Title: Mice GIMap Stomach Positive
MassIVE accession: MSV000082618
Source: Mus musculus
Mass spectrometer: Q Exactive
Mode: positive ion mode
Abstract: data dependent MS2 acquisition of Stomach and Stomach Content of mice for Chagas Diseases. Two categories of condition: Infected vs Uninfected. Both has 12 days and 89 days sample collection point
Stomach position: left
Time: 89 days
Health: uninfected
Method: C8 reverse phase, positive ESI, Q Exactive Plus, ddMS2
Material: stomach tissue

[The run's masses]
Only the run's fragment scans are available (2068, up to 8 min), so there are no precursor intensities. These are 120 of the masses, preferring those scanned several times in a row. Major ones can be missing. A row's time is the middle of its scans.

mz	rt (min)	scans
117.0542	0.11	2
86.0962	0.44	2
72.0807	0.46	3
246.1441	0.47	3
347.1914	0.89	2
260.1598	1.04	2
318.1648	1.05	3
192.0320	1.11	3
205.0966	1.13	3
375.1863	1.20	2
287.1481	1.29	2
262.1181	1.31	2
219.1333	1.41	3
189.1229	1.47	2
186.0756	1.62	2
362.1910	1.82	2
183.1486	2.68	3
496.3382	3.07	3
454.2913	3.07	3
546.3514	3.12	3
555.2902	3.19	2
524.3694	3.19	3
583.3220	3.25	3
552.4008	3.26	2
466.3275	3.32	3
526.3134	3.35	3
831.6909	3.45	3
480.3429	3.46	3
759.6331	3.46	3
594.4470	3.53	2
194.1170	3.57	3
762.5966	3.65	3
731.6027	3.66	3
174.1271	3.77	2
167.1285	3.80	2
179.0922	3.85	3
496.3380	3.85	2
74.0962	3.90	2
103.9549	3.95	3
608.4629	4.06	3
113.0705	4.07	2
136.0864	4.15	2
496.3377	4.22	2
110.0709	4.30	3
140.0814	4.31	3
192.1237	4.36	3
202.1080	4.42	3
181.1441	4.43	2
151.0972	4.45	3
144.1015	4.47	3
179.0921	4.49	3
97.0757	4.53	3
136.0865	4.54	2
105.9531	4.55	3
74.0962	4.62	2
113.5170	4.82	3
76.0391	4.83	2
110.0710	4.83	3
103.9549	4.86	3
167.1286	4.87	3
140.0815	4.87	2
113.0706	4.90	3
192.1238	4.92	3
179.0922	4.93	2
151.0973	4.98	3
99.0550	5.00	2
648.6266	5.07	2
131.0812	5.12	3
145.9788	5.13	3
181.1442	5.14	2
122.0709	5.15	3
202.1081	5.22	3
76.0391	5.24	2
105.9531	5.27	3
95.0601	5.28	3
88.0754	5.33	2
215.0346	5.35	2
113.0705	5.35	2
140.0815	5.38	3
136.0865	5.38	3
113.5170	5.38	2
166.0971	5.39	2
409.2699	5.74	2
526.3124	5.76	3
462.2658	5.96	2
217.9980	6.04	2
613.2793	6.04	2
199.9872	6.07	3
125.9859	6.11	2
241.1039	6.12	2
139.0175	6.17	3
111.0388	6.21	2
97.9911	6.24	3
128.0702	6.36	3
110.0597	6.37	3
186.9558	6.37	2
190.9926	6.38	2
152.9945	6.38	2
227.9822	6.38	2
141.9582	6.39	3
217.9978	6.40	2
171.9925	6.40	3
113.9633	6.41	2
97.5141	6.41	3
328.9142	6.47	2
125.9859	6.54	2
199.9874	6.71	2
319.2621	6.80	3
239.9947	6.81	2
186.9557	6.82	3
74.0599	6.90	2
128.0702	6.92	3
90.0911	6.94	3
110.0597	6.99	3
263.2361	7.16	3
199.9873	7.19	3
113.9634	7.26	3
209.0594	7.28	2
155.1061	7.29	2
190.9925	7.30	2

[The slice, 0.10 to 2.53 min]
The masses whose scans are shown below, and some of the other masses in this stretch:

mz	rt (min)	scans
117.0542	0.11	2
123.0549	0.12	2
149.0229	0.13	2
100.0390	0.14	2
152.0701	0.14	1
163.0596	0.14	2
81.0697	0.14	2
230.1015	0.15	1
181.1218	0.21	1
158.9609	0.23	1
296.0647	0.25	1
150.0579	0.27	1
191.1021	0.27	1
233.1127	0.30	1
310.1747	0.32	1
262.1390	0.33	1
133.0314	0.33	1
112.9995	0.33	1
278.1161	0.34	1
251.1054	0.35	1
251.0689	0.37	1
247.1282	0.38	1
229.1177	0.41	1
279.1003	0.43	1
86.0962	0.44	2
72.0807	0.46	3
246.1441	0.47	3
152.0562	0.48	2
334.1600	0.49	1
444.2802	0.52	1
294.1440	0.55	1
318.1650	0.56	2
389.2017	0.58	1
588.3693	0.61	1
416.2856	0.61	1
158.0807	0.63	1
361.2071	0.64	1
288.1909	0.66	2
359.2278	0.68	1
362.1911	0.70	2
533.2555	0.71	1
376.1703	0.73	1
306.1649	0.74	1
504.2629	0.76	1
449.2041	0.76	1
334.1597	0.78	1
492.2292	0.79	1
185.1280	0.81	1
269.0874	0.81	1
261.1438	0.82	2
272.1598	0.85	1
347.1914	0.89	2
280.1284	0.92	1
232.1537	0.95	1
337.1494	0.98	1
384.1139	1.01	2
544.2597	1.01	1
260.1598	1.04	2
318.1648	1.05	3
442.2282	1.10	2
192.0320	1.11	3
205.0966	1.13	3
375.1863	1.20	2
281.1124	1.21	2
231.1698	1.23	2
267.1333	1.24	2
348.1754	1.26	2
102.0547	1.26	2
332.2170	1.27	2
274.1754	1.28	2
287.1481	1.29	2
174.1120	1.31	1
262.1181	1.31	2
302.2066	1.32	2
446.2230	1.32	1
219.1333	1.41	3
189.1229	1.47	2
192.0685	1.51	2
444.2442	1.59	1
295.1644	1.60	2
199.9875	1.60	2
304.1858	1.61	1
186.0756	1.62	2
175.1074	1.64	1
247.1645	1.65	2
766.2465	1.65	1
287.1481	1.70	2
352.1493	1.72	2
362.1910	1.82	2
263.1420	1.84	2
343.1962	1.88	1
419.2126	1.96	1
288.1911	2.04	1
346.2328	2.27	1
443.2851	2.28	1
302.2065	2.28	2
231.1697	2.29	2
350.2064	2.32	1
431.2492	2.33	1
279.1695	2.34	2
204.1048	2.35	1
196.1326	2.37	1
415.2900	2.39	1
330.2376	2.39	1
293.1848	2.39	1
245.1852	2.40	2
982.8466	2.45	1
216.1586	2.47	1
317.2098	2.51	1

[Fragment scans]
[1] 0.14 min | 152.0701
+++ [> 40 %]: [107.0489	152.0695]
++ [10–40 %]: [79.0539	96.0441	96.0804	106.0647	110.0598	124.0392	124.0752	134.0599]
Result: Peaks explained: 134.0599 C8H8NO+, 107.0489 C7H7O+. The ion is C8H10NO2+.

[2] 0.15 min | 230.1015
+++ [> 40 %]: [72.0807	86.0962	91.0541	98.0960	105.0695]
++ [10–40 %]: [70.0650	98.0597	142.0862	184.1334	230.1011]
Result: Fragments: 105.0695 C8H9+, 86.0962 C5H12N+, 72.0807 C4H10N+. Best ion formula, uncertain: C10H16NO5+.

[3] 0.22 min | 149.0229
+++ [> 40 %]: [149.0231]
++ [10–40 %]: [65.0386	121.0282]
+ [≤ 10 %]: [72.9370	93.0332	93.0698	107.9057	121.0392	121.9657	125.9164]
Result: Fragments: 121.0282 C7H5O2+, 65.0386 C5H5+. The ion is C8H5O3+.

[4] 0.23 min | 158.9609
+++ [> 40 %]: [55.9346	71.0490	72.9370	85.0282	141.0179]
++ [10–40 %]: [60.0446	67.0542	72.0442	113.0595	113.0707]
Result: Probably not a sample metabolite as such: iron adduct ion, FeC3H5NO3+. This scan alone may not settle the call.

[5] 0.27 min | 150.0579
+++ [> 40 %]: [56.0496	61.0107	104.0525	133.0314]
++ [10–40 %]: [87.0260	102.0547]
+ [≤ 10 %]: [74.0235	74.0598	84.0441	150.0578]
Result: Neutral losses: H3N (ammonia) to 133.0314, CH2O2 (formic acid (or H2O + CO)) to 104.0525. Level 2: Methionine | C5H11NO2S | [M+H]+ | C(N)(CCSC)C(=O)O. Belongs to Organic acids and derivatives > Carboxylic acids and derivatives.

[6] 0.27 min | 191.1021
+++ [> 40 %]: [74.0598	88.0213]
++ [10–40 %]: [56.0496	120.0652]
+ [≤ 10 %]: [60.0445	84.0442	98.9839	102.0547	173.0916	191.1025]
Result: Assigned product ions: 173.0916 C7H13N2O3+, 120.0652 C4H10NO3+, 74.0598 C3H8NO+, 56.0496 C3H6N+. Ion C7H15N2O4+, likely [M+H]+ of C7H14N2O4; structure open. Likely class: Carboxylic acids and derivatives.
Possible structures for C7H14N2O4 [M+H]+ (probability):
  H-thr-ala-oh, CC(NC(=O)C(N)C(C)O)C(=O)O (0.10)
  something else (0.90)

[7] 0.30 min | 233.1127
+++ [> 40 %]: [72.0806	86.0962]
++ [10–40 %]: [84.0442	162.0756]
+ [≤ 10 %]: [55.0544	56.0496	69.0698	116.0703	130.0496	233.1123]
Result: Assigned product ions: 162.0756 C6H12NO4+, 86.0962 C5H12N+, 72.0806 C4H10N+. Ion C9H17N2O5+, likely [M+H]+ of C9H16N2O5; structure open. Likely class: Carboxylic acids and derivatives.

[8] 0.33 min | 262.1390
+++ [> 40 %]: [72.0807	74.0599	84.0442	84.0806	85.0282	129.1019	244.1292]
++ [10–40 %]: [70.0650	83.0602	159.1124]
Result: Peaks explained: 85.0282 C4H5O2+, 72.0807 C4H10N+. Ion C10H20N3O5+, likely [M+H]+ of C10H19N3O5; structure open.

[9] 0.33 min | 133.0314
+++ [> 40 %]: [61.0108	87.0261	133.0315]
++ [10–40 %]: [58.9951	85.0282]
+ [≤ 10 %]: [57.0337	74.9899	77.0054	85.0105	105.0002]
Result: Appears at about the same time as scan 5, and together they fit one molecule, C5H11NO2S, as [M+H]+ there and [M+H-NH3]+ here. So this ion is probably C5H9O2S+.
Possible structures for C5H8O2S [M+H]+ (probability):
  3-methylsulfanyloxolan-2-one, CSC1CCOC1=O (0.42)
  something else (0.58)

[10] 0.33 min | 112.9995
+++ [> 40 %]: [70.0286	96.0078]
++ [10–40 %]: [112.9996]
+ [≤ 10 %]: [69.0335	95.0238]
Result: Unassigned.

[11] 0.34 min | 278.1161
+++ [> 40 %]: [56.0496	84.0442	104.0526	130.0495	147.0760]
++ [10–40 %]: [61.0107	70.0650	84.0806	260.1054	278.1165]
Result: Fragment formulas: 147.0760 C5H11N2O3+, 130.0495 C5H8NO3+, 84.0442 C4H6NO+. Tentatively H-Met-Gln-OH, CSCCC(N)C(=O)NC(CCC(N)=O)C(=O)O or a related isomer (C10H19N3O4S, [M+H]+). Likely class: Carboxylic acids and derivatives.

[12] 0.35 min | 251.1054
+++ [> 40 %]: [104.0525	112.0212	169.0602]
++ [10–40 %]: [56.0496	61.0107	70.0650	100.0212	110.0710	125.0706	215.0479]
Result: Fragments: 169.0602 C7H9N2O3+, 112.0212 C5H6NS+. Ion C9H19N2O4S+, likely [M+H]+ of C9H18N2O4S; structure open. Likely class: Carboxylic acids and derivatives.
Possible structures for C9H18N2O4S [M+H]+ (probability):
  H-Met-Thr-OH, CSCCC(N)C(=O)NC(C(=O)O)C(C)O (0.50)
  something else (0.50)

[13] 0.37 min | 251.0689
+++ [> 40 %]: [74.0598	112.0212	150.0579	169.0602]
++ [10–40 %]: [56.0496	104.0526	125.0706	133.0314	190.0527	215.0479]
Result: Assigned ions: 169.0602 C7H9N2O3+, 150.0579 C5H12NO2S+, 112.0212 C5H6NS+, 74.0598 C3H8NO+. Ion C8H15N2O5S+, likely [M+H]+ of C8H14N2O5S; structure open. Likely class: Carboxylic acids and derivatives.

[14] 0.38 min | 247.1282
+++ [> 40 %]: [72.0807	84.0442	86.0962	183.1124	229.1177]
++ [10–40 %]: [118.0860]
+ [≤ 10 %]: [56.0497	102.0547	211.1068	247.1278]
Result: Fragment formulas: 86.0962 C5H12N+, 84.0442 C4H6NO+. Tentatively H-glu-val-oh, CC(C)C(NC(=O)C(N)CCC(=O)O)C(=O)O or a related isomer (C10H18N2O5, [M+H]+). Likely class: Carboxylic acids and derivatives.

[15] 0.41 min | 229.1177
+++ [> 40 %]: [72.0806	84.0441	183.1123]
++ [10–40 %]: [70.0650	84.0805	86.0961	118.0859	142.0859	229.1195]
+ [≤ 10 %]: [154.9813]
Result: Comes out with scan 14, and the two masses fit one molecule, C10H18N2O5, as [M+H]+ there and [M+H-H2O]+ here. The ion is then C10H17N2O4+.

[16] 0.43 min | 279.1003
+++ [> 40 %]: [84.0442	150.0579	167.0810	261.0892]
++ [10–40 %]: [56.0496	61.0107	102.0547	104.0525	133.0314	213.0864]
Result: Assigned product ions: 261.0892 C10H17N2O4S+, 213.0864 C9H13N2O4+, 167.0810 C8H11N2O2+, 150.0579 C5H12NO2S+, 84.0442 C4H6NO+, 56.0496 C3H6N+. Tentatively Glu-Met, CSCCC(NC(=O)C(N)CCC(=O)O)C(=O)O or a related isomer (C10H18N2O5S, [M+H]+). Likely class: Carboxylic acids and derivatives.

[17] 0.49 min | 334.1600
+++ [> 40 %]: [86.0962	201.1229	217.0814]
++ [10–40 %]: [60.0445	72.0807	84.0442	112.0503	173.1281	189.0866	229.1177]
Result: Fragment formulas: 217.0814 C8H13N2O5+, 201.1229 C9H17N2O3+, 86.0962 C5H12N+. Ion C13H24N3O7+, likely [M+H]+ of C13H23N3O7; structure open.
Possible structures for C13H23N3O7 [M+H]+ (probability):
  Ser-Glu-Val, CC(C)C(NC(=O)C(CCC(=O)O)NC(=O)C(N)CO)C(=O)O (0.11)
  Glu-Val-Ser, CC(C)C(NC(=O)C(N)CCC(=O)O)C(=O)NC(CO)C(=O)O (0.03)
  something else (0.86)

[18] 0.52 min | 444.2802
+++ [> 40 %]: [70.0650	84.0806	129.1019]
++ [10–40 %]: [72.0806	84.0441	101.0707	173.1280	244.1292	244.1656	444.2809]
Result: Fragment formulas: 129.1019 C6H13N2O+, 84.0806 C5H10N+, 70.0650 C4H8N+. Ion C20H38N5O6+, likely [M+H]+ of C20H37N5O6; structure open.

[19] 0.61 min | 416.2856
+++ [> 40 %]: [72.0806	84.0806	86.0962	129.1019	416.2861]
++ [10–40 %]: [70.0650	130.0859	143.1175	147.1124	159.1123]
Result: Assigned product ions: 129.1019 C6H13N2O+, 86.0962 C5H12N+, 84.0806 C5H10N+, 72.0806 C4H10N+. Ion C19H38N5O5+, likely [M+H]+ of C19H37N5O5; structure open. Likely class: Polypeptides.

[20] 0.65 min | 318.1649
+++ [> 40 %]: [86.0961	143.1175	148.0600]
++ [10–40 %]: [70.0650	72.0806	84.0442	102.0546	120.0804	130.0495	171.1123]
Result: Fragment formulas: 148.0600 C5H10NO4+, 143.1175 C7H15N2O+, 86.0961 C5H12N+, 72.0806 C4H10N+. Tentatively Leu-Gly-Glu, CC(C)CC(N)C(=O)NCC(=O)NC(CCC(=O)O)C(=O)O or a related isomer (C13H23N3O6, [M+H]+). Likely class: Polypeptides.

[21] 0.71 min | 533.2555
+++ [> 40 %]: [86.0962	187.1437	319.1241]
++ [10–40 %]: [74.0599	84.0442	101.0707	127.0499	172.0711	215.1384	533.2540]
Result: Assigned ions: 319.1241 C11H19N4O7+, 187.1437 C9H19N2O2+, 86.0962 C5H12N+. Ion C21H37N6O10+, likely [M+H]+ of C21H36N6O10; structure open.

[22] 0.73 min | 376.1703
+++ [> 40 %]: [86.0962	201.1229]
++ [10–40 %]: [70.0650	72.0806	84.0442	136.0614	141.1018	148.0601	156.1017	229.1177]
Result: Assigned ions: 201.1229 C9H17N2O3+, 148.0601 C5H10NO4+, 86.0962 C5H12N+. Ion C15H26N3O8+, likely [M+H]+ of C15H25N3O8; structure open.
Possible structures for C15H25N3O8 [M+H]+ (probability):
  Asp-Ile-Glu, CCC(C)C(NC(=O)C(N)CC(=O)O)C(=O)NC(CCC(=O)O)C(=O)O (0.07)
  Asp-Leu-Glu, CC(C)CC(NC(=O)C(N)CC(=O)O)C(=O)NC(CCC(=O)O)C(=O)O (0.05)
  something else (0.88)

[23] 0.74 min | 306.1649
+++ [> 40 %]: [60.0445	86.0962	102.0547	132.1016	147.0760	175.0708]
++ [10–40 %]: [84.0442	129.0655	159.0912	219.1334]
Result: Fragment formulas: 175.0708 C6H11N2O4+, 147.0760 C5H11N2O3+, 86.0962 C5H12N+, 60.0445 C2H6NO+. Tentatively Ser-Ser-Ile, CCC(C)C(NC(=O)C(CO)NC(=O)C(N)CO)C(=O)O or a related isomer (C12H23N3O6, [M+H]+). Likely class: Polypeptides.

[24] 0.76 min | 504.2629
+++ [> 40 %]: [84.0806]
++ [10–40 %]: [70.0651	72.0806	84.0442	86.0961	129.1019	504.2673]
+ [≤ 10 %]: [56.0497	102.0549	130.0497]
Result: Fragment formulas: 129.1019 C6H13N2O+, 84.0806 C5H10N+, 84.0442 C4H6NO+, 70.0651 C4H8N+. The ion is C21H38N5O9+. Likely class: Polypeptides.

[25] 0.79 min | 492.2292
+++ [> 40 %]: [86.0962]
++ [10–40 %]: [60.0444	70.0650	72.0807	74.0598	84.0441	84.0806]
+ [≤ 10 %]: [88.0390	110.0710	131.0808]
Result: Ranked ion formulas (unconfirmed): C19H34N5O10+, score 0.09. Fragments with one fitting formula: 86.0962 C5H12N+, 84.0806 C5H10N+, 84.0441 C4H6NO+, 72.0807 C4H10N+, 70.0650 C4H8N+.

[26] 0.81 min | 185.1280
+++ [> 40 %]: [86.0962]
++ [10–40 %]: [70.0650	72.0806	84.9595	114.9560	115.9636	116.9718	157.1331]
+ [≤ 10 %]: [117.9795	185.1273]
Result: Peaks explained: 86.0962 C5H12N+, 72.0806 C4H10N+, 70.0650 C4H8N+. The ion is C9H17N2O2+. Likely class: Carboxylic acids and derivatives.
Possible structures for C9H16N2O2 [M+H]+ (probability):
  3-methyl-6-(2-methylpropyl)piperazine-2,5-dione, CC(C)CC1NC(=O)C(C)NC1=O (0.07)
  3-[(2S)-Butan-2-yl]-6-methylpiperazine-2,5-dione, CCC(C)C1NC(=O)C(C)NC1=O (0.04)
  something else (0.89)

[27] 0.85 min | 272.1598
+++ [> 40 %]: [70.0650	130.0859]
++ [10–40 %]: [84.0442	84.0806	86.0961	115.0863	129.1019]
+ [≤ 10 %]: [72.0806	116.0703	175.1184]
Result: Fragment formulas: 130.0859 C6H12NO2+, 86.0961 C5H12N+, 70.0650 C4H8N+. Ion C12H22N3O4+, likely [M+H]+ of C12H21N3O4; structure open.

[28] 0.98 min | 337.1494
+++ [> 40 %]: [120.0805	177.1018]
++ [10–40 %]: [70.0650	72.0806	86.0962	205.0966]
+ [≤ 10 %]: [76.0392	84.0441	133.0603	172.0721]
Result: Fragment formulas: 177.1018 C10H13N2O+, 120.0805 C8H10N+. Ion C15H21N4O5+, likely [M+H]+ of C15H20N4O5; structure open. Likely class: Polypeptides.
Possible structures for C15H20N4O5 [M+H]+ (probability):
  NCC(=O)NC(Cc1ccccc1)C(=O)NCC(=O)NCC(=O)O (0.51)
  something else (0.49)

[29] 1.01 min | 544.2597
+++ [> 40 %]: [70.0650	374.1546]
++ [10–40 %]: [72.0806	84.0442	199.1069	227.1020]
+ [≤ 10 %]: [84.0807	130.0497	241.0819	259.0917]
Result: Peaks explained: 374.1546 C15H24N3O8+, 227.1020 C10H15N2O4+, 199.1069 C9H15N2O3+, 84.0442 C4H6NO+, 72.0806 C4H10N+, 70.0650 C4H8N+. Tentatively CC(NC(=O)C(N)C(C)C)C(=O)N1CCCC1C(=O)NC(CCC(=O)O)C(=O)NC(CCC(=O)O)C(=O)O or a related isomer (C23H37N5O10, [M+H]+). Likely class: Polypeptides.

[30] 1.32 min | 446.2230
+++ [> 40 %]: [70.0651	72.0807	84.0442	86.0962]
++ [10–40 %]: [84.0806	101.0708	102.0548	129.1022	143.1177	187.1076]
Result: Assigned ions: 187.1076 C8H15N2O3+, 86.0962 C5H12N+, 84.0806 C5H10N+, 84.0442 C4H6NO+, 72.0807 C4H10N+, 70.0651 C4H8N+. Ion C18H32N5O8+, likely [M+H]+ of C18H31N5O8; structure open.

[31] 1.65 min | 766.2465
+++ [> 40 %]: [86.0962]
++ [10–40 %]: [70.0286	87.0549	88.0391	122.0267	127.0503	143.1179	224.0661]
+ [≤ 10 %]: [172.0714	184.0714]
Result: Fragment formulas: 143.1179 C7H15N2O+, 127.0503 C5H7N2O2+, 122.0267 C3H8NO2S+, 88.0391 C3H6NO2+, 86.0962 C5H12N+, 70.0286 C3H4NO+. Best ion formula, uncertain: C27H44N9O13S2+.

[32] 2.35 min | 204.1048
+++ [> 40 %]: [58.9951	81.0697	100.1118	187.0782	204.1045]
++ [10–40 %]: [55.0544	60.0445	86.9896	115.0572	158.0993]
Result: Assigned ions: 187.0782 C9H15O2S+, 158.0993 C8H16NS+, 100.1118 C6H14N+, 81.0697 C6H9+, 60.0445 C2H6NO+, 58.9951 C2H3S+. Ion C9H18NO2S+, likely [M+H]+ of C9H17NO2S; structure open. Likely class: Carboxylic acids and derivatives.
Possible structures for C9H17NO2S [M+H]+ (probability):
  2-pentyl-1,3-thiazolidine-4-carboxylic acid, CCCCCC1NC(C(=O)O)CS1 (0.27)
  2-pentan-2-yl-1,3-thiazolidine-4-carboxylic acid, CCCC(C)C1NC(C(=O)O)CS1 (0.12)
  CC(C)CCC1NC(C(=O)O)CS1 (in silico) (0.04)
  CCC(C)CC1NC(C(=O)O)CS1 (in silico) (0.03)
  something else (0.54)

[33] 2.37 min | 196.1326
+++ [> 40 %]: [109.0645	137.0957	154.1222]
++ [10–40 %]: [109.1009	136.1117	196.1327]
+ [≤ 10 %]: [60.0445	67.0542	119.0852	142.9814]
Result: Assigned ions: 154.1222 C9H16NO+, 109.0645 C7H9O+. The ion is C11H18NO2+.

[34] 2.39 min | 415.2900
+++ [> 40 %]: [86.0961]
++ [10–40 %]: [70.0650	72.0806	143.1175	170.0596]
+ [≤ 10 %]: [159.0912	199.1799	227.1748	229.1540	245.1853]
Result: Assigned product ions: 86.0961 C5H12N+, 70.0650 C4H8N+. Ion C20H39N4O5+, likely [M+H]+ of C20H38N4O5; structure open.

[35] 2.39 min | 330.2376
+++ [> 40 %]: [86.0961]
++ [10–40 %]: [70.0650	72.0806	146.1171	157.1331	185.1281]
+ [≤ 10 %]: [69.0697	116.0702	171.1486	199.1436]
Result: Assigned product ions: 157.1331 C8H17N2O+, 146.1171 C7H16NO2+, 86.0961 C5H12N+. Ion C16H32N3O4+, likely [M+H]+ of C16H31N3O4; structure open. Likely class: Polypeptides.

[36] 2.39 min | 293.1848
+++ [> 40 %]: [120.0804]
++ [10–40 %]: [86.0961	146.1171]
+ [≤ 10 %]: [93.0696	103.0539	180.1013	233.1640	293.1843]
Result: Peaks explained: 120.0804 C8H10N+, 86.0961 C5H12N+. Ion C16H25N2O3+, likely [M+H]+ of C16H24N2O3; structure open. Likely class: Carboxylic acids and derivatives.
Possible structures for C16H24N2O3 [M+H]+ (probability):
  COC(=O)C(CC(C)C)NC(=O)C(N)Cc1ccccc1 (0.46)
  COC(=O)C(Cc1ccccc1)NC(=O)C(N)CC(C)C (0.07)
  CCC(C)C(NC(=O)C(N)Cc1ccccc1)C(=O)OC (in silico) (0.03)
  something else (0.44)

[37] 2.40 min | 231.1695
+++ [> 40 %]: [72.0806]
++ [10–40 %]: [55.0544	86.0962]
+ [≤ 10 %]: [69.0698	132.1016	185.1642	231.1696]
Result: Fragments: 86.0962 C5H12N+, 72.0806 C4H10N+. Ion C11H23N2O3+, likely [M+H]+ of C11H22N2O3; structure open. Likely class: Carboxylic acids and derivatives.
Possible structures for C11H22N2O3 [M+H]+ (probability):
  Valylleucine, CC(C)CC(NC(=O)C(N)C(C)C)C(=O)O (0.08)
  ValylIsoleucine, CCC(C)C(NC(=O)C(N)C(C)C)C(=O)O (0.05)
  something else (0.87)

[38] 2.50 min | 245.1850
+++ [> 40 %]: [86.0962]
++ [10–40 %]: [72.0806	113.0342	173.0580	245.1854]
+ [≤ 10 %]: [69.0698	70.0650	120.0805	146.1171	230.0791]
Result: Diagnostic: 86.0962 leucine/isoleucine immonium, 72.0806 valine immonium. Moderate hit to H-Leu-Ile-OH, O=C(O)C(NC(=O)C(N)CC(C)C)C(C)CC; C12H24N2O3 as [M+H]+. The formula is firmer than the structure. The spectrum does not separate it from Leucylleucine (CC(C)CC(N)C(O)=NC(CC(C)C)C(=O)O). Class: Carboxylic acids and derivatives.

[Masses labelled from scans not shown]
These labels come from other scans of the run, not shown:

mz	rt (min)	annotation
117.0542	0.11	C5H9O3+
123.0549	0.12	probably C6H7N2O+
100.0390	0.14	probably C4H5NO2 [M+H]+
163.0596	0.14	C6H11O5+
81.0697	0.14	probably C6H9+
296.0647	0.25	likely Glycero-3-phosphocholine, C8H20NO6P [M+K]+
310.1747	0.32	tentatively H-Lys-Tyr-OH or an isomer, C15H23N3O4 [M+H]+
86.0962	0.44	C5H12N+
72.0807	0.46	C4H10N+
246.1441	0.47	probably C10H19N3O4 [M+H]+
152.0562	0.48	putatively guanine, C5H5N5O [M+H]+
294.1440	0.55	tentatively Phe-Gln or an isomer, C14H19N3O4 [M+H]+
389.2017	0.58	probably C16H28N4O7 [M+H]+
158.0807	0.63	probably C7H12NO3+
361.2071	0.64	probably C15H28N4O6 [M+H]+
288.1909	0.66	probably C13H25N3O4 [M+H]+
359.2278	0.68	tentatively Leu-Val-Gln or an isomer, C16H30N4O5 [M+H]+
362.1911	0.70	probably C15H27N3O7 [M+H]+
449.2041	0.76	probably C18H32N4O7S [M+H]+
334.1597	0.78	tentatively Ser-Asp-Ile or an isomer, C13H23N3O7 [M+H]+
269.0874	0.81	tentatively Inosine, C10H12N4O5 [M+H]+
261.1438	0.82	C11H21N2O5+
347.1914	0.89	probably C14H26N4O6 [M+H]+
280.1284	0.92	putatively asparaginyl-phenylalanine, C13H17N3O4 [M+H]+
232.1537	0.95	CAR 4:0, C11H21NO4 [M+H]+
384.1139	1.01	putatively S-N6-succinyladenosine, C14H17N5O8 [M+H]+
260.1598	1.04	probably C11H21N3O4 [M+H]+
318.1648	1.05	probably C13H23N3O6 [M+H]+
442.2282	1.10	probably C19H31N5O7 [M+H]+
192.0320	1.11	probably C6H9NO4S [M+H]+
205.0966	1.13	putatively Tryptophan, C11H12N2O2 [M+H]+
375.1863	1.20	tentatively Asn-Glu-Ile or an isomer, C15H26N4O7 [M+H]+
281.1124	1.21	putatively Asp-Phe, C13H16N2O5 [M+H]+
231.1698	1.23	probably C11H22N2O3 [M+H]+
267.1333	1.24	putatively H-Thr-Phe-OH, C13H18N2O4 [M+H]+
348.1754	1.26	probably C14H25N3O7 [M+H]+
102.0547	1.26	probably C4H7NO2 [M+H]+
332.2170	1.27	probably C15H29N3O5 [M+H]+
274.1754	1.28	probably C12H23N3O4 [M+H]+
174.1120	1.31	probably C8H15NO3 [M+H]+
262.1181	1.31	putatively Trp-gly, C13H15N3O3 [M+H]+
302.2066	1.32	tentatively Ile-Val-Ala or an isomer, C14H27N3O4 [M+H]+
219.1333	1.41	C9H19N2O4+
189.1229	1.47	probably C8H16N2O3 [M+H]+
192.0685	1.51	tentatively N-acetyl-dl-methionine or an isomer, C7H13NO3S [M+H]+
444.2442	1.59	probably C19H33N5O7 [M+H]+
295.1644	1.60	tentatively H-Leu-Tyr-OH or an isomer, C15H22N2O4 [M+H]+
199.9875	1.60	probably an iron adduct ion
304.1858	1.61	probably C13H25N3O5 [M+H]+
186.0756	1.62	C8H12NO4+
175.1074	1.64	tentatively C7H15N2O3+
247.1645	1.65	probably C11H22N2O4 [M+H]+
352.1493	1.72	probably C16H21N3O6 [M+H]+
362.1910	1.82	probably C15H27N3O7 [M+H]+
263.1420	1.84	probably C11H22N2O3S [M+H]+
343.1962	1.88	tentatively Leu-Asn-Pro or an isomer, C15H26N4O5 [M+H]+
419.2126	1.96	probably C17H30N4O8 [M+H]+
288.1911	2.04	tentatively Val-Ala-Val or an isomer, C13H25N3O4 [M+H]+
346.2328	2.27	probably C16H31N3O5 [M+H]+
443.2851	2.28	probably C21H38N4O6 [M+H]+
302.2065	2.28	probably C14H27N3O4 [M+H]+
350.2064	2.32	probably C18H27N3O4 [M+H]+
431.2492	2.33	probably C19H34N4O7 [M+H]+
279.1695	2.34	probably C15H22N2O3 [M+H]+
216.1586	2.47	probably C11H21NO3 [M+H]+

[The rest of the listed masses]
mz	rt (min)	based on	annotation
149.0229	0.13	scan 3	C8H5O3+
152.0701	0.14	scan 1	C8H10NO2+
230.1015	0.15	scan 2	tentatively C10H16NO5+
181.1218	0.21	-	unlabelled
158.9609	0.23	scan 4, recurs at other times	probably an iron adduct ion (perhaps background, or a peak's tail)
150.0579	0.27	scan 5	putatively Methionine, C5H11NO2S [M+H]+
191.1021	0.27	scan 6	probably C7H14N2O4 [M+H]+
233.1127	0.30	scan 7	probably C9H16N2O5 [M+H]+
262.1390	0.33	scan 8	probably C10H19N3O5 [M+H]+
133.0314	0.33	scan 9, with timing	probably [M+H-NH3]+ of the molecule that gives 150.0579 (putatively Methionine)
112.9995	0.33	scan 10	unlabelled
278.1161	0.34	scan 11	tentatively H-Met-Gln-OH or an isomer, C10H19N3O4S [M+H]+
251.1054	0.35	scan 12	probably C9H18N2O4S [M+H]+
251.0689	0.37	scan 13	probably C8H14N2O5S [M+H]+
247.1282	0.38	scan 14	tentatively H-glu-val-oh or an isomer, C10H18N2O5 [M+H]+
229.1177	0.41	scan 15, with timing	probably [M+H-H2O]+ of the molecule that gives 247.1282 (tentatively H-glu-val-oh or an isomer)
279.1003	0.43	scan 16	tentatively Glu-Met or an isomer, C10H18N2O5S [M+H]+
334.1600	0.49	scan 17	probably C13H23N3O7 [M+H]+
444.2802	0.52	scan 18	probably C20H37N5O6 [M+H]+
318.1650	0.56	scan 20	tentatively Leu-Gly-Glu or an isomer, C13H23N3O6 [M+H]+
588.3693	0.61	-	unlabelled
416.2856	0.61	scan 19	probably C19H37N5O5 [M+H]+
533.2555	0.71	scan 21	probably C21H36N6O10 [M+H]+
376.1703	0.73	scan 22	probably C15H25N3O8 [M+H]+
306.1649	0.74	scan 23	tentatively Ser-Ser-Ile or an isomer, C12H23N3O6 [M+H]+
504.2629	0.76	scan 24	C21H38N5O9+
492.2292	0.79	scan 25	unlabelled
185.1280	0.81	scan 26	C9H17N2O2+
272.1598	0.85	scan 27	probably C12H21N3O4 [M+H]+
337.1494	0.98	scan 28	probably C15H20N4O5 [M+H]+
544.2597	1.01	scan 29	tentatively CC(NC(=O)C(N)C(C)C)C(=O)N1CCCC1C(=O)NC(CCC(=O)O)C(=O)NC(CCC(=O)O)C(=O)O or an isomer, C23H37N5O10 [M+H]+
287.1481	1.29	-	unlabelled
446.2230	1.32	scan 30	probably C18H31N5O8 [M+H]+
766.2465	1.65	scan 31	tentatively C27H44N9O13S2+
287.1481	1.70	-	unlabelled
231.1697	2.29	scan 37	probably C11H22N2O3 [M+H]+
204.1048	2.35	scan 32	probably C9H17NO2S [M+H]+
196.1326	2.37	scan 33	C11H18NO2+
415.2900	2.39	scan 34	probably C20H38N4O5 [M+H]+
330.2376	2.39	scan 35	probably C16H31N3O4 [M+H]+
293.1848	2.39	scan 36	probably C16H24N2O3 [M+H]+
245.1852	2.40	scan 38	tentatively H-Leu-Ile-OH or an isomer, C12H24N2O3 [M+H]+
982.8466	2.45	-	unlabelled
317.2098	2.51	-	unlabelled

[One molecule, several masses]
- At 0.27 min, 2 masses probably come from one molecule, putatively Methionine (C5H11NO2S): 150.0579 [M+H]+ and 133.0314 [M+H-NH3]+.
- At 0.38 min, 2 masses probably come from one molecule, tentatively H-glu-val-oh or an isomer (C10H18N2O5): 247.1282 [M+H]+ and 229.1177 [M+H-H2O]+.